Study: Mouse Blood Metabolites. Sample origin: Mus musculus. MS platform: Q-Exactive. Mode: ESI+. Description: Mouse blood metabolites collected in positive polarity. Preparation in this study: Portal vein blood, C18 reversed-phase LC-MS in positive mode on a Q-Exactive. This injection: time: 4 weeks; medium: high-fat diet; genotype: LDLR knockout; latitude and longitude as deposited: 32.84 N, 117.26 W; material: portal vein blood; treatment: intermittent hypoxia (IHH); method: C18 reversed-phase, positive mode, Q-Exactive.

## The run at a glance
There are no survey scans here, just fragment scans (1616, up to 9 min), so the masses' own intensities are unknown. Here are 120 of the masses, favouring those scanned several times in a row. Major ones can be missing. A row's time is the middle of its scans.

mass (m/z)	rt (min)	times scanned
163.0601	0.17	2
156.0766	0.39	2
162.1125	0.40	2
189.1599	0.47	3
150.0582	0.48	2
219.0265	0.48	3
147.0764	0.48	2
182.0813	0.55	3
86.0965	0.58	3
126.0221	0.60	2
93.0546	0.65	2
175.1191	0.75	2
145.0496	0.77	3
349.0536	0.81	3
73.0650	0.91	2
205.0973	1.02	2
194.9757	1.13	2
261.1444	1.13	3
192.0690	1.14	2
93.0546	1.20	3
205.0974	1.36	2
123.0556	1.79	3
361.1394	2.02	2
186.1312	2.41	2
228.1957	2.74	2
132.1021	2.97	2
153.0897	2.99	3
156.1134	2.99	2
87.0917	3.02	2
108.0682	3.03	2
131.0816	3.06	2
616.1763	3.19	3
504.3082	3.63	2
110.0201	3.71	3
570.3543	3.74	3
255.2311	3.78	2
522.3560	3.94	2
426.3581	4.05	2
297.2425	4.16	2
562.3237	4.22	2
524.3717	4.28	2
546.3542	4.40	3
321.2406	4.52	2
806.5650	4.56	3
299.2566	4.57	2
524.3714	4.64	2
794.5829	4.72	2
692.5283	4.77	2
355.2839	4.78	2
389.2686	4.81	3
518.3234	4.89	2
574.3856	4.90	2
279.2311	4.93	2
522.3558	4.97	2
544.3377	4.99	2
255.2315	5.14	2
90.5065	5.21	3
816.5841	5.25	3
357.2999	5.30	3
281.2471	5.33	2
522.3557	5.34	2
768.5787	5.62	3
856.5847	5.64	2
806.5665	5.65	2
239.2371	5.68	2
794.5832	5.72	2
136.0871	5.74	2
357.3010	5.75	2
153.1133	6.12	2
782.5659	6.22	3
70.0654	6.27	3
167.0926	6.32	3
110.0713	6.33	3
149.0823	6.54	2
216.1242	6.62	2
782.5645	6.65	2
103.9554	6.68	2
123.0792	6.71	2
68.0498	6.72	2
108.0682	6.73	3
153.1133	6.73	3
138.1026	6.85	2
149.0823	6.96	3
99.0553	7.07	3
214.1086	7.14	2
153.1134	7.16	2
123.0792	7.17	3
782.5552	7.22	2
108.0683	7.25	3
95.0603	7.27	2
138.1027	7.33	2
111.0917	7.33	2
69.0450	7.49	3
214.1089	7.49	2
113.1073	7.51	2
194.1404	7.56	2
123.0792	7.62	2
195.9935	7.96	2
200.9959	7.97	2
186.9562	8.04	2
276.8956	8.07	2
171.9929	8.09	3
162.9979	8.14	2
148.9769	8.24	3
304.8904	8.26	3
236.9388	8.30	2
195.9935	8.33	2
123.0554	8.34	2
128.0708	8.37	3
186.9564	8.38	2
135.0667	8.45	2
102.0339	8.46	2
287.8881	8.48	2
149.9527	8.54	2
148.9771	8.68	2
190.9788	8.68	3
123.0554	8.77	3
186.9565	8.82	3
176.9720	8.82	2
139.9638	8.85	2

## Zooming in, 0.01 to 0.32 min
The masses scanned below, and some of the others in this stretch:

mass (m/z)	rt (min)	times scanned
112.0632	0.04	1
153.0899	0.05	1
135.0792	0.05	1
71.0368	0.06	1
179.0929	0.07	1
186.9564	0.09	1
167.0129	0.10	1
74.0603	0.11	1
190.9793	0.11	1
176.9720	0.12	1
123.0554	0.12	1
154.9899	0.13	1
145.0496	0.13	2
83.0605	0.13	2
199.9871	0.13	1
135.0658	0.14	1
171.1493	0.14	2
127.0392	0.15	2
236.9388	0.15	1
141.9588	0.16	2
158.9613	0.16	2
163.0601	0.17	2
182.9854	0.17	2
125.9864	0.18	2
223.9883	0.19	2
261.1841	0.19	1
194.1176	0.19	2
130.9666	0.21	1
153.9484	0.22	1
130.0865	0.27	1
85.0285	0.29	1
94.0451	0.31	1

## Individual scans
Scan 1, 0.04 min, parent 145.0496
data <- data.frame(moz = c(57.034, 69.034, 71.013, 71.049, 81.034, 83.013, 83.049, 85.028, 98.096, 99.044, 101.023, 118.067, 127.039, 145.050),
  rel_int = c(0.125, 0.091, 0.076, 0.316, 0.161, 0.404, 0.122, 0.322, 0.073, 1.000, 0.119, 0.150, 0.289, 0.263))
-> Composition C6H9O4+; not identified further. (p = 1.00).
Annotated peaks:
57.034 C3H5O+ loss of C3H4O3
69.034 C4H5O+ loss of C2H4O3
71.013 C3H3O2+ loss of C3H6O2
71.049 C4H7O+ loss of C2H2O3
81.034 C5H5O+ loss of CH2O2 + H2O
83.013 C4H3O2+ loss of C2H6O2
83.049 C5H7O+ loss of CH2O3
85.028 C4H5O2+ loss of C2H4O2
99.044 C5H7O2+ loss of CH2O2
101.023 C4H5O3+ loss of C2H4O
127.039 C6H7O3+ loss of H2O
145.050 C6H9O4+ (precursor)

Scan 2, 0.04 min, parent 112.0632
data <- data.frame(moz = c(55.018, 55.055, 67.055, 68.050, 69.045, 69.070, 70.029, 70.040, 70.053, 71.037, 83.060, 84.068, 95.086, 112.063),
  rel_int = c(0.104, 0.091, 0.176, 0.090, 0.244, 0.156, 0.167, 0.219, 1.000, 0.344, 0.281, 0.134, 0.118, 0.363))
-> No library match. No confident formula. Losses from the precursor: CO to 84.068, C2H2O to 70.053. Small ions: 83.060 C4H7N2+, 70.029 C3H4NO+, 69.045 C3H5N2+, 68.050 C4H6N+, 67.055 C5H7+, 55.055 C4H7+, 55.018 C3H3O+.

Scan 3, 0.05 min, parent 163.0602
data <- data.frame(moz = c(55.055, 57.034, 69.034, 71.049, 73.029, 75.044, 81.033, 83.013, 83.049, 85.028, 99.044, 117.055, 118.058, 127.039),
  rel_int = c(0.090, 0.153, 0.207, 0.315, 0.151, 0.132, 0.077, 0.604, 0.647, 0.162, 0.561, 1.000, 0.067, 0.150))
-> Composition C6H11O5+; not identified further. (p = 1.00).
Annotated peaks:
55.055 C4H7+
57.034 C3H5O+
69.034 C4H5O+ loss of C2H6O4
71.049 C4H7O+ loss of C2H4O4
73.029 C3H5O2+ loss of C3H6O3
75.044 C3H7O2+ loss of C3H4O3
81.033 C5H5O+
83.013 C4H3O2+
83.049 C5H7O+ loss of CH4O4
85.028 C4H5O2+ loss of C2H6O3
99.044 C5H7O2+ loss of CH2O2 + H2O
117.055 C5H9O3+ loss of CH2O2
127.039 C6H7O3+ loss of 2 H2O

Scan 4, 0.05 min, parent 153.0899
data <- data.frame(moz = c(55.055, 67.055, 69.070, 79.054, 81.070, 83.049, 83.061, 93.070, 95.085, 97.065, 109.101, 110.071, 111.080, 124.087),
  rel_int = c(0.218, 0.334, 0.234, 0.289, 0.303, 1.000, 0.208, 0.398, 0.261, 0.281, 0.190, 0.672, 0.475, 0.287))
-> Best ion formula, uncertain: C9H13O2+. A better scan would help confirm this. (p = 0.50).
Annotated peaks:
55.055 C4H7+ loss of C5H6O2
67.055 C5H7+ loss of C4H6O2
69.070 C5H9+ loss of C4H4O2
79.054 C6H7+ loss of C3H6O2
81.070 C6H9+ loss of C3H4O2
83.049 C5H7O+ loss of C4H6O
93.070 C7H9+ loss of C2H4O2
95.085 C7H11+ loss of C2H2O2
97.065 C6H9O+ loss of C3H4O
109.101 C8H13+ loss of CO2
111.080 C7H11O+ loss of C2H2O

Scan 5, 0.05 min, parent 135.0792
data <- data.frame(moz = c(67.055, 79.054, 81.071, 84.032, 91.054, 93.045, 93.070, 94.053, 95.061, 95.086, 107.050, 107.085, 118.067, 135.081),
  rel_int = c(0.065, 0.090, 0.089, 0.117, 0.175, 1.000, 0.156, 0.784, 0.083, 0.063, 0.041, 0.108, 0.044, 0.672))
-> Best ion formula, uncertain: C9H11O+. A better scan would help confirm this.

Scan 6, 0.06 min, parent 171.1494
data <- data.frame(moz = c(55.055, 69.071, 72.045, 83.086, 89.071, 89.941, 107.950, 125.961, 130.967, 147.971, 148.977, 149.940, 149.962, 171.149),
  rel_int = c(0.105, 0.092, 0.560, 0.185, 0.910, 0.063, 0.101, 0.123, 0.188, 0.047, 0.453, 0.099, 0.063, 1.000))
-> Composition C9H19N2O+; not identified further. (p = 0.96).
Ranked candidates for C9H18N2O [M+H]+:
3-Cyclohexyl-1,1-dimethylurea, CN(C)C(=O)NC1CCCCC1, p=0.32
none of these, p=0.68
Annotated peaks:
55.055 C4H7+
69.071 C5H9+
72.045 C3H6NO+ loss of C6H13N
83.086 C6H11+ loss of C3H8N2O
89.071 C3H9N2O+ loss of C6H10
171.149 C9H19N2O+ (precursor)

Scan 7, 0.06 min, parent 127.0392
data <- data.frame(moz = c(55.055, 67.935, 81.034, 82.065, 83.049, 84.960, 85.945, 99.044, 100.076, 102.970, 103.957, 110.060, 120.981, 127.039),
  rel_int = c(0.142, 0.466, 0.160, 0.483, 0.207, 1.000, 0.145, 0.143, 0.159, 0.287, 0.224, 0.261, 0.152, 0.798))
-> Composition C6H7O3+; not identified further. A better scan would help confirm this. Much of the strong signal is not assigned to this ion.

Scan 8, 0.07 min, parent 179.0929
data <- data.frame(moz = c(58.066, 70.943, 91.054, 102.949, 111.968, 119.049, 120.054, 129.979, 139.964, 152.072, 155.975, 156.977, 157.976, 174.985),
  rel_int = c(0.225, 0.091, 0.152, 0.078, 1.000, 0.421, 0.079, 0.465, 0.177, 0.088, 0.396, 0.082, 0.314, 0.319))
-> Best ion formula, uncertain: C8H11N4O+. A better scan would help confirm this. Much of the strong signal is not assigned to this ion.

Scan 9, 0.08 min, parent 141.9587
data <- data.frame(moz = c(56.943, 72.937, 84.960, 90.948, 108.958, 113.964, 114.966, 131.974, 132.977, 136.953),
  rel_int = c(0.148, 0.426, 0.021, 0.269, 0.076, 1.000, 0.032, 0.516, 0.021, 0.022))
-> Reads as inorganic or metal-containing ion. (p = 0.80)

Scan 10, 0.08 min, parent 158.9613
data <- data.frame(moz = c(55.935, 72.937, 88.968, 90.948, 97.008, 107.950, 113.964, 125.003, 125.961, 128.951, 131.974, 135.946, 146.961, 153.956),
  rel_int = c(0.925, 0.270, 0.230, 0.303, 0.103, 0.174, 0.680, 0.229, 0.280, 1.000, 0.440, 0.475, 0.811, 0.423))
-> Reads as salt cluster ion. (p = 0.80)

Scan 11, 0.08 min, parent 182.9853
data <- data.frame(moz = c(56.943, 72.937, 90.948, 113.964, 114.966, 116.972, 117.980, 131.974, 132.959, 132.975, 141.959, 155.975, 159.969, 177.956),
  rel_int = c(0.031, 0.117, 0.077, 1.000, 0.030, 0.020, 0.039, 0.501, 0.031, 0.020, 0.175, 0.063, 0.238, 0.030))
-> Reads as inorganic or metal-containing ion. (p = 0.80)

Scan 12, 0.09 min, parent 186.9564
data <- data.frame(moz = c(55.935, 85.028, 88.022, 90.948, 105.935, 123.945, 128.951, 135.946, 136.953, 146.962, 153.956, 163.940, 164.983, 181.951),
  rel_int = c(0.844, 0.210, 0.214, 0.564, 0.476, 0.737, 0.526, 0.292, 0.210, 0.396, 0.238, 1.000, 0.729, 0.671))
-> Reads as inorganic or metal-containing ion. (p = 0.80)

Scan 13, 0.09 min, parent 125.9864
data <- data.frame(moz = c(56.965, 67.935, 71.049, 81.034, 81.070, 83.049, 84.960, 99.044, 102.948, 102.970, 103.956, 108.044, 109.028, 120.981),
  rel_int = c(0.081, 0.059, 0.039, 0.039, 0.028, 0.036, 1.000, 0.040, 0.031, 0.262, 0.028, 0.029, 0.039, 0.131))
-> Reads as calcium adduct ion (CaC3H4NO2+). (p = 0.65)

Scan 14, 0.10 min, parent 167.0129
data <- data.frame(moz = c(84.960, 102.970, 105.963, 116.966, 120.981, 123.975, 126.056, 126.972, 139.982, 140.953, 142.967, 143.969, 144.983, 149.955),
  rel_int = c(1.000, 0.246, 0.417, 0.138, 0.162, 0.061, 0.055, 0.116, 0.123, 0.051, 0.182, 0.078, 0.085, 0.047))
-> Reads as inorganic or metal-containing ion. (p = 0.80)

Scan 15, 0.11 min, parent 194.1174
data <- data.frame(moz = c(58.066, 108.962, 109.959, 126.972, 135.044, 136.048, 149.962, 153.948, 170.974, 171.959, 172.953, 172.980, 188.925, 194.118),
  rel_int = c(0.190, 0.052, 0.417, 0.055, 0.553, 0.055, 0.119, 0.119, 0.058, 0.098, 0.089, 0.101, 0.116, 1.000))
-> Best ion formula, uncertain: C11H16NO2+.

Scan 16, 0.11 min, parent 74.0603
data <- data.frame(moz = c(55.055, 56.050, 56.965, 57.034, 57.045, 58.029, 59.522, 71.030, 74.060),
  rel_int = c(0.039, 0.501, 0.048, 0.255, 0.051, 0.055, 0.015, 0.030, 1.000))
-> C3H8NO+; most likely C3H7NO as [M+H]+. No structure assigned. (p = 0.94).
Ranked candidates for C3H7NO [M+H]+:
Aminoacetone, CC(=O)CN, p=0.42
Acetone oxime, CC(C)=NO, p=0.06
N-Methylacetamide, CNC(C)=O, p=0.03
3-Aminopropanal, NCCC=O, p=0.03
none of these, p=0.46
Annotated peaks:
56.050 C3H6N+ loss of H2O
57.034 C3H5O+ loss of NH3
58.029 C2H4NO+ loss of CH4
74.060 C3H8NO+ (precursor)

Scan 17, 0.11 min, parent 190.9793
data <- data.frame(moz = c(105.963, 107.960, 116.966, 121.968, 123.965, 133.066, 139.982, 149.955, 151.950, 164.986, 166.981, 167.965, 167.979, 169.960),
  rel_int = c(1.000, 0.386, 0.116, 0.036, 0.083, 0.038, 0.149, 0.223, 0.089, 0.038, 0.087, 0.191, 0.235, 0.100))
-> Reads as inorganic or metal-containing ion. (p = 0.80)

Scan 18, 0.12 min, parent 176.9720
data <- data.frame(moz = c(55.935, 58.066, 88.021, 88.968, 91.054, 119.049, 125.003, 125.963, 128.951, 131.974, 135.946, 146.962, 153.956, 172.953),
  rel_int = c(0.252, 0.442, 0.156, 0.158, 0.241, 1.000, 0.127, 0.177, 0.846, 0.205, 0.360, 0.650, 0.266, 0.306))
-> Reads as inorganic or metal-containing ion. (p = 0.80)

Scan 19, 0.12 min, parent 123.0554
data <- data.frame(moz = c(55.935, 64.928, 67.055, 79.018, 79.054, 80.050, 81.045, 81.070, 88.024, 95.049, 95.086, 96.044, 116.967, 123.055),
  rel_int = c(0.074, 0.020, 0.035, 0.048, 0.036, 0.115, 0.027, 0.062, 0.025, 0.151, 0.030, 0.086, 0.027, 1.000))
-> C6H7N2O+; most likely C6H6N2O as [M+H]+. No structure assigned.

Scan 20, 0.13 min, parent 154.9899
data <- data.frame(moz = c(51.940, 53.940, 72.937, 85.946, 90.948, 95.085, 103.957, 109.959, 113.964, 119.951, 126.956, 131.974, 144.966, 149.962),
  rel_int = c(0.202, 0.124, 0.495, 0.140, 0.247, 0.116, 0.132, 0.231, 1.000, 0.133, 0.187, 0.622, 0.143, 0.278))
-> Reads as inorganic or metal-containing ion. (p = 0.80)

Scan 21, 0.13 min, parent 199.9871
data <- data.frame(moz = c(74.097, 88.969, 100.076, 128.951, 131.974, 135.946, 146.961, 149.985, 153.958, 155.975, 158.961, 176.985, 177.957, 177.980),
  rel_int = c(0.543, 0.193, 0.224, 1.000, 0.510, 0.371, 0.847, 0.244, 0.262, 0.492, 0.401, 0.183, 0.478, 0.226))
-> Reads as inorganic or metal-containing ion. (p = 0.80)

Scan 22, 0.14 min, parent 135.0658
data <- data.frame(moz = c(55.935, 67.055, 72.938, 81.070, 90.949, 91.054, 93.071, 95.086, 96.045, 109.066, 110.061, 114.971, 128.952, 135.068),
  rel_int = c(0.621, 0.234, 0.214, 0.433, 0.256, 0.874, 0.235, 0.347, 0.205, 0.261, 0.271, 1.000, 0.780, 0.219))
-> Best ion formula, uncertain: C6H7N4+. A better scan would help confirm this. Much of the strong signal is not assigned to this ion.

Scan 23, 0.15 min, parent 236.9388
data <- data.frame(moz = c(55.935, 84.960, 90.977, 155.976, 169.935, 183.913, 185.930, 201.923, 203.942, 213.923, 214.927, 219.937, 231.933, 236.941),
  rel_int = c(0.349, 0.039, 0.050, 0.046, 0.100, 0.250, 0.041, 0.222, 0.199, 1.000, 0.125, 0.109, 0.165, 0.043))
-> Reads as inorganic or metal-containing ion. (p = 0.80)

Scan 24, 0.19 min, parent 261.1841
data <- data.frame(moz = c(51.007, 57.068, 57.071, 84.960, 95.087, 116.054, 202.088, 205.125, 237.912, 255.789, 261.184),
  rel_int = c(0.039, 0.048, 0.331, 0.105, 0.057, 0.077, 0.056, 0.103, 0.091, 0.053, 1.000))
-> Best ion formula, uncertain: C17H25O2+. This spectrum alone may not be enough to confirm it.

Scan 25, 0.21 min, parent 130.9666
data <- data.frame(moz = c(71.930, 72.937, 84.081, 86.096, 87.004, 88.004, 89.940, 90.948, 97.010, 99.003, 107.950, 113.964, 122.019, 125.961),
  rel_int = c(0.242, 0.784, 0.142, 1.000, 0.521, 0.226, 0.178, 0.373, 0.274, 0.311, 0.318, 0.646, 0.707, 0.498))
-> Reads as iron adduct ion (FeC2H5NO2+). (p = 0.97)

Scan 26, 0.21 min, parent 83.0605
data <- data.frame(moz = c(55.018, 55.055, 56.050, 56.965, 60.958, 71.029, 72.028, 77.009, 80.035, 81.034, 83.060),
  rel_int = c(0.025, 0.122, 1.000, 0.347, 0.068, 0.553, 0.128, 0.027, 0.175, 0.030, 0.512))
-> Composition C4H7N2+; not identified further. A better scan would help confirm this.

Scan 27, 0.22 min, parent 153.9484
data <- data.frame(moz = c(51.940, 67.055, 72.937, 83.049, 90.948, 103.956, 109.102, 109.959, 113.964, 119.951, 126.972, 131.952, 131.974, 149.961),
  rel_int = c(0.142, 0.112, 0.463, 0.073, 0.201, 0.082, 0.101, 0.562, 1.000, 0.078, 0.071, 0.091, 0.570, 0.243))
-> Reads as inorganic or metal-containing ion. (p = 0.80)

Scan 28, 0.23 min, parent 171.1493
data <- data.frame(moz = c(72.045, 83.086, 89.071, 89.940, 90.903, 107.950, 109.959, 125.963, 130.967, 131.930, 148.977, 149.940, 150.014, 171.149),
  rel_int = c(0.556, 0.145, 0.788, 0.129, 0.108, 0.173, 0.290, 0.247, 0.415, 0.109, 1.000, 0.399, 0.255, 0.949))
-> Composition C9H19N2O+; not identified further. Much of the strong signal is not assigned to this ion.

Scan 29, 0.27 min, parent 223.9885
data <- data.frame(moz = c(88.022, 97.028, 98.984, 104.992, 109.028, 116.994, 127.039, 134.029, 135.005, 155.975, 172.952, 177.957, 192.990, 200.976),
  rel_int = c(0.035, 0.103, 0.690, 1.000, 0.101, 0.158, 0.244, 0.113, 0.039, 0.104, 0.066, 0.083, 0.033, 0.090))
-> Reads as inorganic or metal-containing ion. A better scan would help confirm this. (p = 0.78)

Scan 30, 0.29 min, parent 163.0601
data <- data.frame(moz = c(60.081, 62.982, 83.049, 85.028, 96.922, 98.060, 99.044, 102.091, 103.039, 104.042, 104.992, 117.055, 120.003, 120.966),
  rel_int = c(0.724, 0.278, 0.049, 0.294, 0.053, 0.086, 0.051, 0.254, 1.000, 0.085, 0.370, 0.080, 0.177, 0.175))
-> Composition C6H11O5+; not identified further.

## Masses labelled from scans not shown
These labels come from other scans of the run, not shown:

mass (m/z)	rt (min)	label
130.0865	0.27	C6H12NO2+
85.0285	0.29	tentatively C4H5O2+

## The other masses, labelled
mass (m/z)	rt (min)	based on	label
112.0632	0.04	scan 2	unlabelled
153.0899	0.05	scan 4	tentatively C9H13O2+
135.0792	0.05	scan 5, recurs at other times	tentatively C9H11O+ (perhaps background, or a peak's tail)
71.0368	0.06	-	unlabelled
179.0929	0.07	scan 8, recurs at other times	tentatively C8H11N4O+ (the spectrum may be mixed) (perhaps background, or a peak's tail)
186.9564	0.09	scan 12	probably an inorganic or metal-containing ion
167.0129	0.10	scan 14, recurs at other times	probably an inorganic or metal-containing ion (perhaps background, or a peak's tail)
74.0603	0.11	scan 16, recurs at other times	probably C3H7NO [M+H]+ (perhaps background, or a peak's tail)
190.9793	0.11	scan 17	probably an inorganic or metal-containing ion
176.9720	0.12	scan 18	probably an inorganic or metal-containing ion
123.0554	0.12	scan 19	probably C6H6N2O [M+H]+
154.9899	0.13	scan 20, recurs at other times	probably an inorganic or metal-containing ion (perhaps background, or a peak's tail)
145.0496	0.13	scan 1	C6H9O4+
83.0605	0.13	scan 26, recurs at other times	probably C4H7N2+ (perhaps background, or a peak's tail)
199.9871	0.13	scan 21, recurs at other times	probably an inorganic or metal-containing ion (perhaps background, or a peak's tail)
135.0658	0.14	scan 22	tentatively C6H7N4+ (the spectrum may be mixed)
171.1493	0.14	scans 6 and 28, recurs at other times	C9H19N2O+ (perhaps background, or a peak's tail)
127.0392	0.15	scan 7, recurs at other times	probably C6H7O3+ (the spectrum may be mixed) (perhaps background, or a peak's tail)
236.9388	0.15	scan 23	probably an inorganic or metal-containing ion
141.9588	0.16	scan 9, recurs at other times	probably an inorganic or metal-containing ion (perhaps background, or a peak's tail)
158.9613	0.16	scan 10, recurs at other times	probably a salt cluster ion (perhaps background, or a peak's tail)
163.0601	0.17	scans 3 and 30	C6H11O5+
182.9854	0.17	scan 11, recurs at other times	probably an inorganic or metal-containing ion (perhaps background, or a peak's tail)
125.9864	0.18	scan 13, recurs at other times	probably a calcium adduct ion (perhaps background, or a peak's tail)
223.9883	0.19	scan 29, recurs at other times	probably an inorganic or metal-containing ion (perhaps background, or a peak's tail)
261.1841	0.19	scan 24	tentatively C17H25O2+
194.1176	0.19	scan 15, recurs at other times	tentatively C11H16NO2+ (perhaps background, or a peak's tail)
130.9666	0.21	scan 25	probably an iron adduct ion
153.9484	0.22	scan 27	probably an inorganic or metal-containing ion
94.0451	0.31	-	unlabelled